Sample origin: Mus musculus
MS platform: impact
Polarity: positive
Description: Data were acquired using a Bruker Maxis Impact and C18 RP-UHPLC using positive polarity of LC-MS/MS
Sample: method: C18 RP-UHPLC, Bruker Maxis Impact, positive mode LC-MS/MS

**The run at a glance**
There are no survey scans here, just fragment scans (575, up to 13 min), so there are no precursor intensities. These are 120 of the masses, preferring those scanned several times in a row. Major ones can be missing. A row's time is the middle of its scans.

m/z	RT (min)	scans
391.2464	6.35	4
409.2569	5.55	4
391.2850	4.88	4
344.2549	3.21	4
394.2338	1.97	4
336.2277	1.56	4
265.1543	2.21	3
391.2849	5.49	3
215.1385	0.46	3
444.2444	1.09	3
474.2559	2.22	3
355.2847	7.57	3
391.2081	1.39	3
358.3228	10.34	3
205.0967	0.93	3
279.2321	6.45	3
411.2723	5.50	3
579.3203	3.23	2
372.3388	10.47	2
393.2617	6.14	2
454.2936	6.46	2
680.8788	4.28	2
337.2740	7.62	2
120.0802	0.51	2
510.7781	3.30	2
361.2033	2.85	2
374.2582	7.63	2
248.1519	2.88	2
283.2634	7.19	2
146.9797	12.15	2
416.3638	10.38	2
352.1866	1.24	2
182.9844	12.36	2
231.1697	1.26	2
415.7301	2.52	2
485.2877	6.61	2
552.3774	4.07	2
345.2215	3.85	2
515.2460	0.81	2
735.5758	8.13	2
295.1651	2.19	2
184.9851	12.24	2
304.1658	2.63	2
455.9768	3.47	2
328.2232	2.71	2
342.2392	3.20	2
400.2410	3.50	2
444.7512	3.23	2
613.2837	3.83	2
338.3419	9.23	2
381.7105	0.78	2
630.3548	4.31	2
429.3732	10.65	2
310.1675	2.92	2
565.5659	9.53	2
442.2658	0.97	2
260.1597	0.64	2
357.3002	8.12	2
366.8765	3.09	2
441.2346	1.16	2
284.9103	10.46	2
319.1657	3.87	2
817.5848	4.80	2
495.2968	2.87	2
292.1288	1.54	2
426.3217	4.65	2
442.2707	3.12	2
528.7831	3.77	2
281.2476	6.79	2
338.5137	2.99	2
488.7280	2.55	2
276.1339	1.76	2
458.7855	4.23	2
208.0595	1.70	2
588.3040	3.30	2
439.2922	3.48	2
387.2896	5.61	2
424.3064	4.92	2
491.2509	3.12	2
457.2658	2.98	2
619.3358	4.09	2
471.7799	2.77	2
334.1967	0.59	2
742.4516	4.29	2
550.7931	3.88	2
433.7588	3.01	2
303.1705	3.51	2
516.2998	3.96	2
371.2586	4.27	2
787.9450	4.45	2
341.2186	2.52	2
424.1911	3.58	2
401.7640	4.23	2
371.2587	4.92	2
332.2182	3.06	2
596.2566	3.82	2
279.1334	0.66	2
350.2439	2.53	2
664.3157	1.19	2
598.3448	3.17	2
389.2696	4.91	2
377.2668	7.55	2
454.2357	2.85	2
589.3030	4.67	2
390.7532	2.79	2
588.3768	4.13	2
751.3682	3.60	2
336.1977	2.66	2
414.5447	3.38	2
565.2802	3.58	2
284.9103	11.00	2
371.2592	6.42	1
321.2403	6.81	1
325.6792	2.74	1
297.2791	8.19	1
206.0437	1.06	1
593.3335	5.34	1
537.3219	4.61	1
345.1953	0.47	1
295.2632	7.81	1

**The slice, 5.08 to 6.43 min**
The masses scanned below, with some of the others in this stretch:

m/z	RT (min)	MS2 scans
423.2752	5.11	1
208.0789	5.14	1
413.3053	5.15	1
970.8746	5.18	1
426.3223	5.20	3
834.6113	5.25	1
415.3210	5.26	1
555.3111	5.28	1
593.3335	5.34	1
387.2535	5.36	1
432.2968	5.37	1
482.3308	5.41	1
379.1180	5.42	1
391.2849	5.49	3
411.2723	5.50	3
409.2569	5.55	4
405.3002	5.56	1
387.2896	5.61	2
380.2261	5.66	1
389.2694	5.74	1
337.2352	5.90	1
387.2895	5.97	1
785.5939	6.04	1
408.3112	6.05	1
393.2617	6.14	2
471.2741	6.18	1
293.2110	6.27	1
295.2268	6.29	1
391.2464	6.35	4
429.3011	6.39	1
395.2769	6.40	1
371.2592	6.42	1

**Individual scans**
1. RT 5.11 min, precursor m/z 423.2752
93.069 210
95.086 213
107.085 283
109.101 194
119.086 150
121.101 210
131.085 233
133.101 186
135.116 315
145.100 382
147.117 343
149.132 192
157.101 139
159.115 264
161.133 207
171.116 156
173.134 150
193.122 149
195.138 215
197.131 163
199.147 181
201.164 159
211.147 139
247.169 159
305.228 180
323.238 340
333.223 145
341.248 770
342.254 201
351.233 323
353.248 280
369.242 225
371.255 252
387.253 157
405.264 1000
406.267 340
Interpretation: Ion C24H39O6+, likely [M+H]+ of C24H38O6; structure open. (p = 0.93).
Fragment ions: 405.264 C24H37O5+ (loss of H2O); 387.253 C24H35O4+ (loss of 2 H2O); 369.242 C24H33O3+ (loss of 3 H2O); 351.233 C24H31O2+; 341.248 C23H33O2+; 247.169 C16H23O2+; 211.147 C16H19+; 201.164 C15H21+; 199.147 C15H19+; 197.131 C15H17+; 195.138 C12H19O2+; 193.122 C12H17O2+; 171.116 C13H15+; 161.133 C12H17+; 157.101 C12H13+; 149.132 C11H17+; 147.117 C11H15+; 145.100 C11H13+; 135.116 C10H15+; 133.101 C10H13+; 131.085 C10H11+; 121.101 C9H13+; 109.101 C8H13+; 107.085 C8H11+; 95.086 C7H11+; 93.069 C7H9+

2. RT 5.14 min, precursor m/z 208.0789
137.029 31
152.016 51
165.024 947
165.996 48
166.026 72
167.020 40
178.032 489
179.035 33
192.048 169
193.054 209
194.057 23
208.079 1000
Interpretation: Ion C11H14NOS+, likely [M+H]+ of C11H13NOS; structure open. (p = 0.96).
Fragment ions: 208.079 C11H14NOS+ (precursor); 193.054 C10H11NOS+•; 192.048 C10H10NOS+ (loss of CH4); 178.032 C9H8NOS+ (loss of C2H6); 165.024 C8H7NOS+•; 152.016 C7H6NOS+ (loss of C4H8)

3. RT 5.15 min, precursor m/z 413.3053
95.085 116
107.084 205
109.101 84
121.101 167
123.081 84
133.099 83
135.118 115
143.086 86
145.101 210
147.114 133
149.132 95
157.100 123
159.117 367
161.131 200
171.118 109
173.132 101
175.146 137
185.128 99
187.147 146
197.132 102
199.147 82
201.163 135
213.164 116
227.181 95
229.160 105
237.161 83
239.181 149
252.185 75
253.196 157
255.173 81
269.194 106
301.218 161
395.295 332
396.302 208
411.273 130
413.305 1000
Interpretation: Ion formula C27H41O3+; adduct and structure open. (p = 1.00). Class: Steroids and steroid derivatives.
Fragment ions: 413.305 C27H41O3+ (precursor); 396.302 C27H40O2+•; 395.295 C27H39O2+ (loss of H2O); 255.173 C18H23O+; 213.164 C16H21+; 201.163 C15H21+; 199.147 C15H19+; 197.132 C15H17+; 187.147 C14H19+; 173.132 C13H17+; 159.117 C12H15+; 157.100 C12H13+; 149.132 C11H17+; 145.101 C11H13+; 123.081 C8H11O+; 121.101 C9H13+; 109.101 C8H13+; 107.084 C8H11+; 95.085 C7H11+

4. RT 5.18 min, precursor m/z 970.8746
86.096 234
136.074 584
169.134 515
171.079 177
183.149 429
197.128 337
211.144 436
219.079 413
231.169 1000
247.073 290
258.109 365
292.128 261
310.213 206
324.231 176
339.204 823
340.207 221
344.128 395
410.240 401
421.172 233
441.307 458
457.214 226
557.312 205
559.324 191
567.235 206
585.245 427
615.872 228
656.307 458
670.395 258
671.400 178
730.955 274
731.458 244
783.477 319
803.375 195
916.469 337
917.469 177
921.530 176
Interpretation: Small ions: 169.134 C9H17N2O+, 86.096 C5H12N+. Commonly read as 86.096 (leucine or isoleucine immonium), though other structures fit.

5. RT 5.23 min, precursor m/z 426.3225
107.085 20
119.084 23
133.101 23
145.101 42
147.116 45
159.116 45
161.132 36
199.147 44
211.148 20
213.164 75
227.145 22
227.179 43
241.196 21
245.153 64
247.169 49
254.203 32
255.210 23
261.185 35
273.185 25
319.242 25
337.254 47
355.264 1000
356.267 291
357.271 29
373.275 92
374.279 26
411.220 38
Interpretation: Tentative: cholic acid (C24H40O5, [M+NH4]+), C1C(O)CCC2(C)C1CC(O)C1C2CC(O)C2(C)C(C(C)CCC(=O)O)CCC12, or a close isomer. (Steroids and steroid derivatives).
Fragment ions: 373.275 C24H37O3+ (loss of 2 H2O + NH3); 355.264 C24H35O2+; 227.179 C17H23+; 213.164 C16H21+; 199.147 C15H19+; 161.132 C12H17+; 159.116 C12H15+; 147.116 C11H15+; 145.101 C11H13+; 133.101 C10H13+; 119.084 C9H11+; 107.085 C8H11+

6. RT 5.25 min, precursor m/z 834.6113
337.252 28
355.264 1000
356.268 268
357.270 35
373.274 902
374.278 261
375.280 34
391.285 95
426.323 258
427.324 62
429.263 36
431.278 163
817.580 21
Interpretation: Comes out with scan 5, and together they fit one molecule, C24H40O5, as [M+NH4]+ there and [2M+NH4]+ here. The ion is then C48H84NO10+.
Fragment ions: 431.278 C26H39O5+; 426.323 C24H44NO5+; 373.274 C24H37O3+; 355.264 C24H35O2+

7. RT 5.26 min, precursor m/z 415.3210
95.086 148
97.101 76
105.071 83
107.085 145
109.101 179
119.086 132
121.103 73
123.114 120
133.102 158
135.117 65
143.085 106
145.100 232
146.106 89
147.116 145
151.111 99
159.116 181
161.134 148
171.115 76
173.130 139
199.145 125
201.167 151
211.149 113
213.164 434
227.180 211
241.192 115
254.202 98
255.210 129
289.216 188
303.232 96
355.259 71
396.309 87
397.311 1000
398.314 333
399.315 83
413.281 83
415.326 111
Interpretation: Ion formula C27H43O3+; adduct and structure open. This scan alone may not settle the call.

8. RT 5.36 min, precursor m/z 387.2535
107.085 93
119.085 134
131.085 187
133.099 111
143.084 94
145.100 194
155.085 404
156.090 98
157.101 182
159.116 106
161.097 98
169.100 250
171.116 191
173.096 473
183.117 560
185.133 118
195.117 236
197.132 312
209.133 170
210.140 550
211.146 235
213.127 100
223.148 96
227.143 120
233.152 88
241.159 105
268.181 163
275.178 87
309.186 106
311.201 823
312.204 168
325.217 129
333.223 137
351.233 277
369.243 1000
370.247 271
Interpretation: Ion formula C24H35O4+; adduct and structure open. (p = 1.00). Class: Steroids and steroid derivatives.
Fragment ions: 369.243 C24H33O3+ (loss of H2O); 351.233 C24H31O2+ (loss of 2 H2O); 325.217 C22H29O2+ (loss of C2H6O2); 311.201 C21H27O2+ (loss of C3H8O2); 309.186 C21H25O2+; 275.178 C21H23+; 268.181 C19H24O+•; 241.159 C17H21O+; 233.152 C15H21O2+; 227.143 C16H19O+; 223.148 C17H19+; 213.127 C15H17O+; 210.140 C16H18+•; 209.133 C16H17+; 197.132 C15H17+; 195.117 C15H15+; 185.133 C14H17+; 183.117 C14H15+; 173.096 C12H13O+; 171.116 C13H15+; 159.116 C12H15+; 157.101 C12H13+; 155.085 C12H11+; 143.084 C11H11+; 131.085 C10H11+; 119.085 C9H11+; 107.085 C8H11+

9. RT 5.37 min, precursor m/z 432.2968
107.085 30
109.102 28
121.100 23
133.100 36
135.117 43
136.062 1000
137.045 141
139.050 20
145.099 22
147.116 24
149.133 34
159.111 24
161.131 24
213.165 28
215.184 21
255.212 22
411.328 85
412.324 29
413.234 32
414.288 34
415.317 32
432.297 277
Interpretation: Ion C23H38N5O3+, likely [M+H]+ of C23H37N5O3; structure open. (p = 0.88).
Possible structures for C23H37N5O3 [M+H]+ (probability): O=C(O)CCCCCCCCCCCCCCCCC(=O)Nc1ncnc2nc[nH]c12 (in silico): 0.15; not listed: 0.85
Fragment ions: 432.297 C23H38N5O3+ (precursor); 137.045 C5H5N4O+; 136.062 C5H6N5+; 135.117 C10H15+

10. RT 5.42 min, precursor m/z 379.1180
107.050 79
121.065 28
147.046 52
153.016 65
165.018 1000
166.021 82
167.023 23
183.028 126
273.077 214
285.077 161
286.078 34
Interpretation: Ion C22H19O6+, likely [M+H]+ of C22H18O6; structure open. (p = 0.92). Class: Diarylheptanoids. This scan alone may not settle the call.
Fragment ions: 183.028 C8H7O5+; 165.018 C8H5O4+

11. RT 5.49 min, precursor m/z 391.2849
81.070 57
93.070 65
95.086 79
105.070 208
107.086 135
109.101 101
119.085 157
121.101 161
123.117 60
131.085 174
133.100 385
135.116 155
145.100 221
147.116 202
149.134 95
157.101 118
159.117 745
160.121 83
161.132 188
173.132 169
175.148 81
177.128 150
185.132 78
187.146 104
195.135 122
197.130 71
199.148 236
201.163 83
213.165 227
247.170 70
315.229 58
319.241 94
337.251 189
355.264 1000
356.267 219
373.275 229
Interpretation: Ion C24H39O4+, likely [M+H]+ of C24H38O4; structure open. (p = 0.80). Class: Steroids and steroid derivatives.
Possible structures for C24H38O4 [M+H]+ (probability): CC(CCC(=O)O)C1CCC2C3CC(=O)C4CC(O)CCC4(C)C3CCC12C: 0.09; 3beta,7beta-Dihydroxychol-5-en-24-oic Acid, CC(CCC(=O)O)C1CCC2C3C(O)C=C4CC(O)CCC4(C)C3CCC12C: 0.05; not listed: 0.86
Fragment ions: 355.264 C24H35O2+ (loss of 2 H2O); 337.251 C24H33O+ (loss of 3 H2O); 319.241 C24H31+; 315.229 C21H31O2+ (loss of C3H8O2); 247.170 C16H23O2+; 201.163 C15H21+; 199.148 C15H19+; 185.132 C14H17+; 177.128 C12H17O+; 175.148 C13H19+; 173.132 C13H17+; 161.132 C12H17+; 159.117 C12H15+; 157.101 C12H13+; 147.116 C11H15+; 145.100 C11H13+; 135.116 C10H15+; 133.100 C10H13+; 131.085 C10H11+; 123.117 C9H15+; 121.101 C9H13+; 119.085 C9H11+; 109.101 C8H13+; 107.086 C8H11+; 105.070 C8H9+; 95.086 C7H11+; 93.070 C7H9+; 81.070 C6H9+

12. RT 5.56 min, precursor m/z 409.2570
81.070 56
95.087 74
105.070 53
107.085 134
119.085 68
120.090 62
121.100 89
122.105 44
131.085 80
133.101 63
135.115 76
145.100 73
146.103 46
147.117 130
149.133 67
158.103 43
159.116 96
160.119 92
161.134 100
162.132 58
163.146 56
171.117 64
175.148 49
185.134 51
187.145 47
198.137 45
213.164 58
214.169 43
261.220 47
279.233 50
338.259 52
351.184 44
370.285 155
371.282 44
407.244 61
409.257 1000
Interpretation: Small ions: 171.117 C13H15+, 159.116 C12H15+, 149.133 C11H17+, 145.100 C11H13+, 133.101 C10H13+, 131.085 C10H11+, 121.100 C9H13+, 119.085 C9H11+, 107.085 C8H11+, 105.070 C8H9+, 81.070 C6H9+.

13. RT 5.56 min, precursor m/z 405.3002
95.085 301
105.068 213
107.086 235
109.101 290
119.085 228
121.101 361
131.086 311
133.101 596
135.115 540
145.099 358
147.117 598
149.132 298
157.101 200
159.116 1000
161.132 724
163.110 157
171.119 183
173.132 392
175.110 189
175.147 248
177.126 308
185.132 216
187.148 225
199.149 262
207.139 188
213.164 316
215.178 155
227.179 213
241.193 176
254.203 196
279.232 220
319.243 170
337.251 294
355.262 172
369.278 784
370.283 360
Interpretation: Ion C25H41O4+, likely [M+H]+ of C25H40O4; structure open. (p = 0.95). Class: Steroids and steroid derivatives.
Possible structures for C25H40O4 [M+H]+ (probability): COC(=O)CCC(C)C1CCC2C3C(=O)CC4CC(O)CCC4(C)C3CCC12C: 0.24; COC(=O)CCC(C)C1CCC2C3CC(=O)C4CC(O)CCC4(C)C3CCC12C: 0.08; not listed: 0.68
Fragment ions: 369.278 C25H37O2+ (loss of 2 H2O); 355.262 C24H35O2+; 337.251 C24H33O+; 319.243 C24H31+; 279.232 C18H31O2+; 254.203 C19H26+•; 241.193 C18H25+; 227.179 C17H23+; 215.178 C16H23+; 213.164 C16H21+; 187.148 C14H19+; 185.132 C14H17+; 177.126 C12H17O+; 175.147 C13H19+; 175.110 C12H15O+; 173.132 C13H17+; 161.132 C12H17+; 159.116 C12H15+; 157.101 C12H13+; 149.132 C11H17+; 147.117 C11H15+; 133.101 C10H13+; 121.101 C9H13+; 119.085 C9H11+; 109.101 C8H13+; 107.086 C8H11+; 95.085 C7H11+

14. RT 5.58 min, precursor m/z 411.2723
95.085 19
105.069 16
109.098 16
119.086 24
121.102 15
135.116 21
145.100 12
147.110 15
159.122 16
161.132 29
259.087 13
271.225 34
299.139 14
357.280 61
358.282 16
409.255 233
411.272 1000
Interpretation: Small ions: 161.132 C12H17+, 145.100 C11H13+, 135.116 C10H15+, 119.086 C9H11+, 95.085 C7H11+.

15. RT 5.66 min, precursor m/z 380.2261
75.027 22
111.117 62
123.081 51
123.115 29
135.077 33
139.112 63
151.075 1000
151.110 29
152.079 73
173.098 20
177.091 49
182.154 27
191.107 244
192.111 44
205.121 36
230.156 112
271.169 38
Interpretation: Ion C21H34NO3S+, likely [M+H]+ of C21H33NO3S; structure open. (p = 0.91). Class: Benzopyrans.
Possible structures for C21H33NO3S [M+H]+ (probability): CSCCNC(=O)C(C)CCCC1(C)CCc2cc(O)c(C)c(C)c2O1 (in silico): 0.20; not listed: 0.80
Fragment ions: 230.156 C12H24NOS+; 191.107 C12H15O2+; 177.091 C11H13O2+; 151.075 C9H11O2+; 139.112 C9H15O+; 111.117 C8H15+

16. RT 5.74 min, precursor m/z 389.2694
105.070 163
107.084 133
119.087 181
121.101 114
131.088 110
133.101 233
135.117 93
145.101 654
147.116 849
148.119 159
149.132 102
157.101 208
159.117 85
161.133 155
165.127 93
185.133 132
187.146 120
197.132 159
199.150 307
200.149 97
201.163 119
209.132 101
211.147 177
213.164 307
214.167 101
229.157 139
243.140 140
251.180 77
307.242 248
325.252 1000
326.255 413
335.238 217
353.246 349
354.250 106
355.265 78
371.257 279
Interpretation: Ion formula C24H37O4+; adduct and structure open. (p = 1.00). Class: Steroids and steroid derivatives.
Fragment ions: 371.257 C24H35O3+ (loss of H2O); 353.246 C24H33O2+ (loss of 2 H2O); 335.238 C24H31O+ (loss of 3 H2O); 325.252 C23H33O+ (loss of CH2O2 + H2O); 307.242 C23H31+; 213.164 C16H21+; 211.147 C16H19+; 209.132 C16H17+; 201.163 C15H21+; 197.132 C15H17+; 165.127 C11H17O+; 161.133 C12H17+; 159.117 C12H15+; 157.101 C12H13+; 149.132 C11H17+; 147.116 C11H15+; 145.101 C11H13+; 135.117 C10H15+; 133.101 C10H13+; 121.101 C9H13+; 107.084 C8H11+; 105.070 C8H9+

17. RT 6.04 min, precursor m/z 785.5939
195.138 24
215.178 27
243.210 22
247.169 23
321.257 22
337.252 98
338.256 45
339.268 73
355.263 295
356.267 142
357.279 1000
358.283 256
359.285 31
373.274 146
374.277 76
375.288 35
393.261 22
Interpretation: Ion formula C48H81O8+; adduct and structure open. (p = 1.00). Class: Steroids and steroid derivatives.
Fragment ions: 373.274 C24H37O3+; 357.279 C24H37O2+; 355.263 C24H35O2+; 339.268 C24H35O+; 337.252 C24H33O+

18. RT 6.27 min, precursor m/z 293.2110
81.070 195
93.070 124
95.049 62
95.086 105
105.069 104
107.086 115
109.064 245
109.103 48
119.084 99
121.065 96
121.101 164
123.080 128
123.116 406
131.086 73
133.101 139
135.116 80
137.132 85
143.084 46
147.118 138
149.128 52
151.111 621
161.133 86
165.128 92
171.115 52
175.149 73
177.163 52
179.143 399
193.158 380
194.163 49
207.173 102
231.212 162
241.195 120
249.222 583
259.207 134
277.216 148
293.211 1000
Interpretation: Ion formula C18H29O3+; adduct and structure open. (p = 0.98).
Fragment ions: 293.211 C18H29O3+ (precursor); 249.222 C17H29O+ (loss of CO2); 207.173 C14H23O+ (loss of C4H6O2); 193.158 C13H21O+; 179.143 C12H19O+; 177.163 C13H21+; 165.128 C11H17O+; 151.111 C10H15O+; 143.084 C11H11+; 137.132 C10H17+; 135.116 C10H15+; 133.101 C10H13+; 123.116 C9H15+; 123.080 C8H11O+; 121.101 C9H13+; 121.065 C8H9O+; 109.064 C7H9O+; 107.086 C8H11+; 105.069 C8H9+; 95.086 C7H11+; 95.049 C6H7O+; 93.070 C7H9+; 81.070 C6H9+

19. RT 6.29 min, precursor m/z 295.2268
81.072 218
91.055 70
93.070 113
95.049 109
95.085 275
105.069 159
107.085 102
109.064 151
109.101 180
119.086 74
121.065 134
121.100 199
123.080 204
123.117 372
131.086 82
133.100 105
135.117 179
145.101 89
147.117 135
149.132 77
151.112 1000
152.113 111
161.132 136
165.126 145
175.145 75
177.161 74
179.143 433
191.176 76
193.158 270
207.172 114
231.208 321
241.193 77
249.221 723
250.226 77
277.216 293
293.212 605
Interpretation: Ion formula C18H31O3+; adduct and structure open. (p = 1.00).
Fragment ions: 277.216 C18H29O2+ (loss of H2O); 249.221 C17H29O+ (loss of CH2O2); 241.193 C18H25+ (loss of 3 H2O); 193.158 C13H21O+; 179.143 C12H19O+; 165.126 C11H17O+; 161.132 C12H17+; 151.112 C10H15O+; 149.132 C11H17+; 147.117 C11H15+; 145.101 C11H13+; 135.117 C10H15+; 133.100 C10H13+; 123.117 C9H15+; 123.080 C8H11O+; 121.100 C9H13+; 119.086 C9H11+; 109.101 C8H13+; 109.064 C7H9O+; 107.085 C8H11+; 105.069 C8H9+; 95.085 C7H11+; 95.049 C6H7O+; 93.070 C7H9+; 91.055 C7H7+

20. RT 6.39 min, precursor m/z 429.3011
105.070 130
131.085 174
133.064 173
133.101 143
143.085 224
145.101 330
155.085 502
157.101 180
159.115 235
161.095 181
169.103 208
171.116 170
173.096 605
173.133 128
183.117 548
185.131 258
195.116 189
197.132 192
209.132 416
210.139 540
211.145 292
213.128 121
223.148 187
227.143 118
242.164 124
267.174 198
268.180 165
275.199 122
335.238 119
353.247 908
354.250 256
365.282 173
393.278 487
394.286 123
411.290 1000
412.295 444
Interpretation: Ion formula C27H41O4+; adduct and structure open. (p = 1.00). Class: Steroids and steroid derivatives.
Fragment ions: 411.290 C27H39O3+ (loss of H2O); 394.286 C27H38O2+•; 393.278 C27H37O2+ (loss of 2 H2O); 365.282 C26H37O+ (loss of CH2O2 + H2O); 353.247 C24H33O2+ (loss of C3H8O2); 275.199 C18H27O2+; 268.180 C19H24O+•; 267.174 C19H23O+; 227.143 C16H19O+; 223.148 C17H19+; 213.128 C15H17O+; 210.139 C16H18+•; 209.132 C16H17+; 197.132 C15H17+; 195.116 C15H15+; 185.131 C14H17+; 183.117 C14H15+; 173.133 C13H17+; 173.096 C12H13O+; 171.116 C13H15+; 161.095 C11H13O+; 157.101 C12H13+; 155.085 C12H11+; 145.101 C11H13+; 143.085 C11H11+; 133.101 C10H13+; 133.064 C9H9O+; 131.085 C10H11+; 105.070 C8H9+

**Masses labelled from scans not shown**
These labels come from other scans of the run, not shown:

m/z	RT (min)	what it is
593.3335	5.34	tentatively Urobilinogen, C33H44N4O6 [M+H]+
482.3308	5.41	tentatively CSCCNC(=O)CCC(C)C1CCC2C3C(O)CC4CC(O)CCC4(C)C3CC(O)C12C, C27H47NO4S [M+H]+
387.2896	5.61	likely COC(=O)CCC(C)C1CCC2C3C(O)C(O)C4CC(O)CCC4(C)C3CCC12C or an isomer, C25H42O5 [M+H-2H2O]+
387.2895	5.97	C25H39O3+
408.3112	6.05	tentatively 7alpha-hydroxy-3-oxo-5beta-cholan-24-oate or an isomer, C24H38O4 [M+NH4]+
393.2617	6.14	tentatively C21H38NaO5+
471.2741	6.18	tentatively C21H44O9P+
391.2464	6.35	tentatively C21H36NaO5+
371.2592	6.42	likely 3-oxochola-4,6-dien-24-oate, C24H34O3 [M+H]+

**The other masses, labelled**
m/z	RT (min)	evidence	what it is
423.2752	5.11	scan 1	probably C24H38O6 [M+H]+
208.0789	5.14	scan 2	probably C11H13NOS [M+H]+
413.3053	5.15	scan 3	C27H41O3+
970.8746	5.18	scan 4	unknown
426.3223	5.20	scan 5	tentatively cholic acid or an isomer, C24H40O5 [M+NH4]+
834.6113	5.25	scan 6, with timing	probably [2M+NH4]+ of the molecule that gives 426.3223 (tentatively cholic acid or an isomer)
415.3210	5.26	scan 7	probably C27H43O3+
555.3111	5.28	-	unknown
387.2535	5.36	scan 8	C24H35O4+
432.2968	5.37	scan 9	probably C23H37N5O3 [M+H]+
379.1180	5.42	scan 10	probably C22H18O6 [M+H]+
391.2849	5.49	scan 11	probably C24H38O4 [M+H]+
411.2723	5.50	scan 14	unknown
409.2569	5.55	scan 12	unknown
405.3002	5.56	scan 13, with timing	probably [M+H-H2O]+ of the molecule that gives 387.2896 (C25H42O5)
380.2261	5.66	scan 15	probably C21H33NO3S [M+H]+
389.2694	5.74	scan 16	C24H37O4+
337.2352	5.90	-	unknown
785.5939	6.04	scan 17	C48H81O8+
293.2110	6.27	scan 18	C18H29O3+
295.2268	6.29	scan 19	C18H31O3+
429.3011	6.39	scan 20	C27H41O4+
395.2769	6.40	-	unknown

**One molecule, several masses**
- At 5.20 min, 2 masses probably come from one molecule, tentatively cholic acid or an isomer (C24H40O5): 426.3223 [M+NH4]+ and 834.6113 [2M+NH4]+.
- At 5.61 min, 2 masses probably come from one molecule, likely COC(=O)CCC(C)C1CCC2C3C(O)C(O)C4CC(O)CCC4(C)C3CCC12C or an isomer (C25H42O5): 387.2896 [M+H-2H2O]+ and 405.3002 [M+H-H2O]+.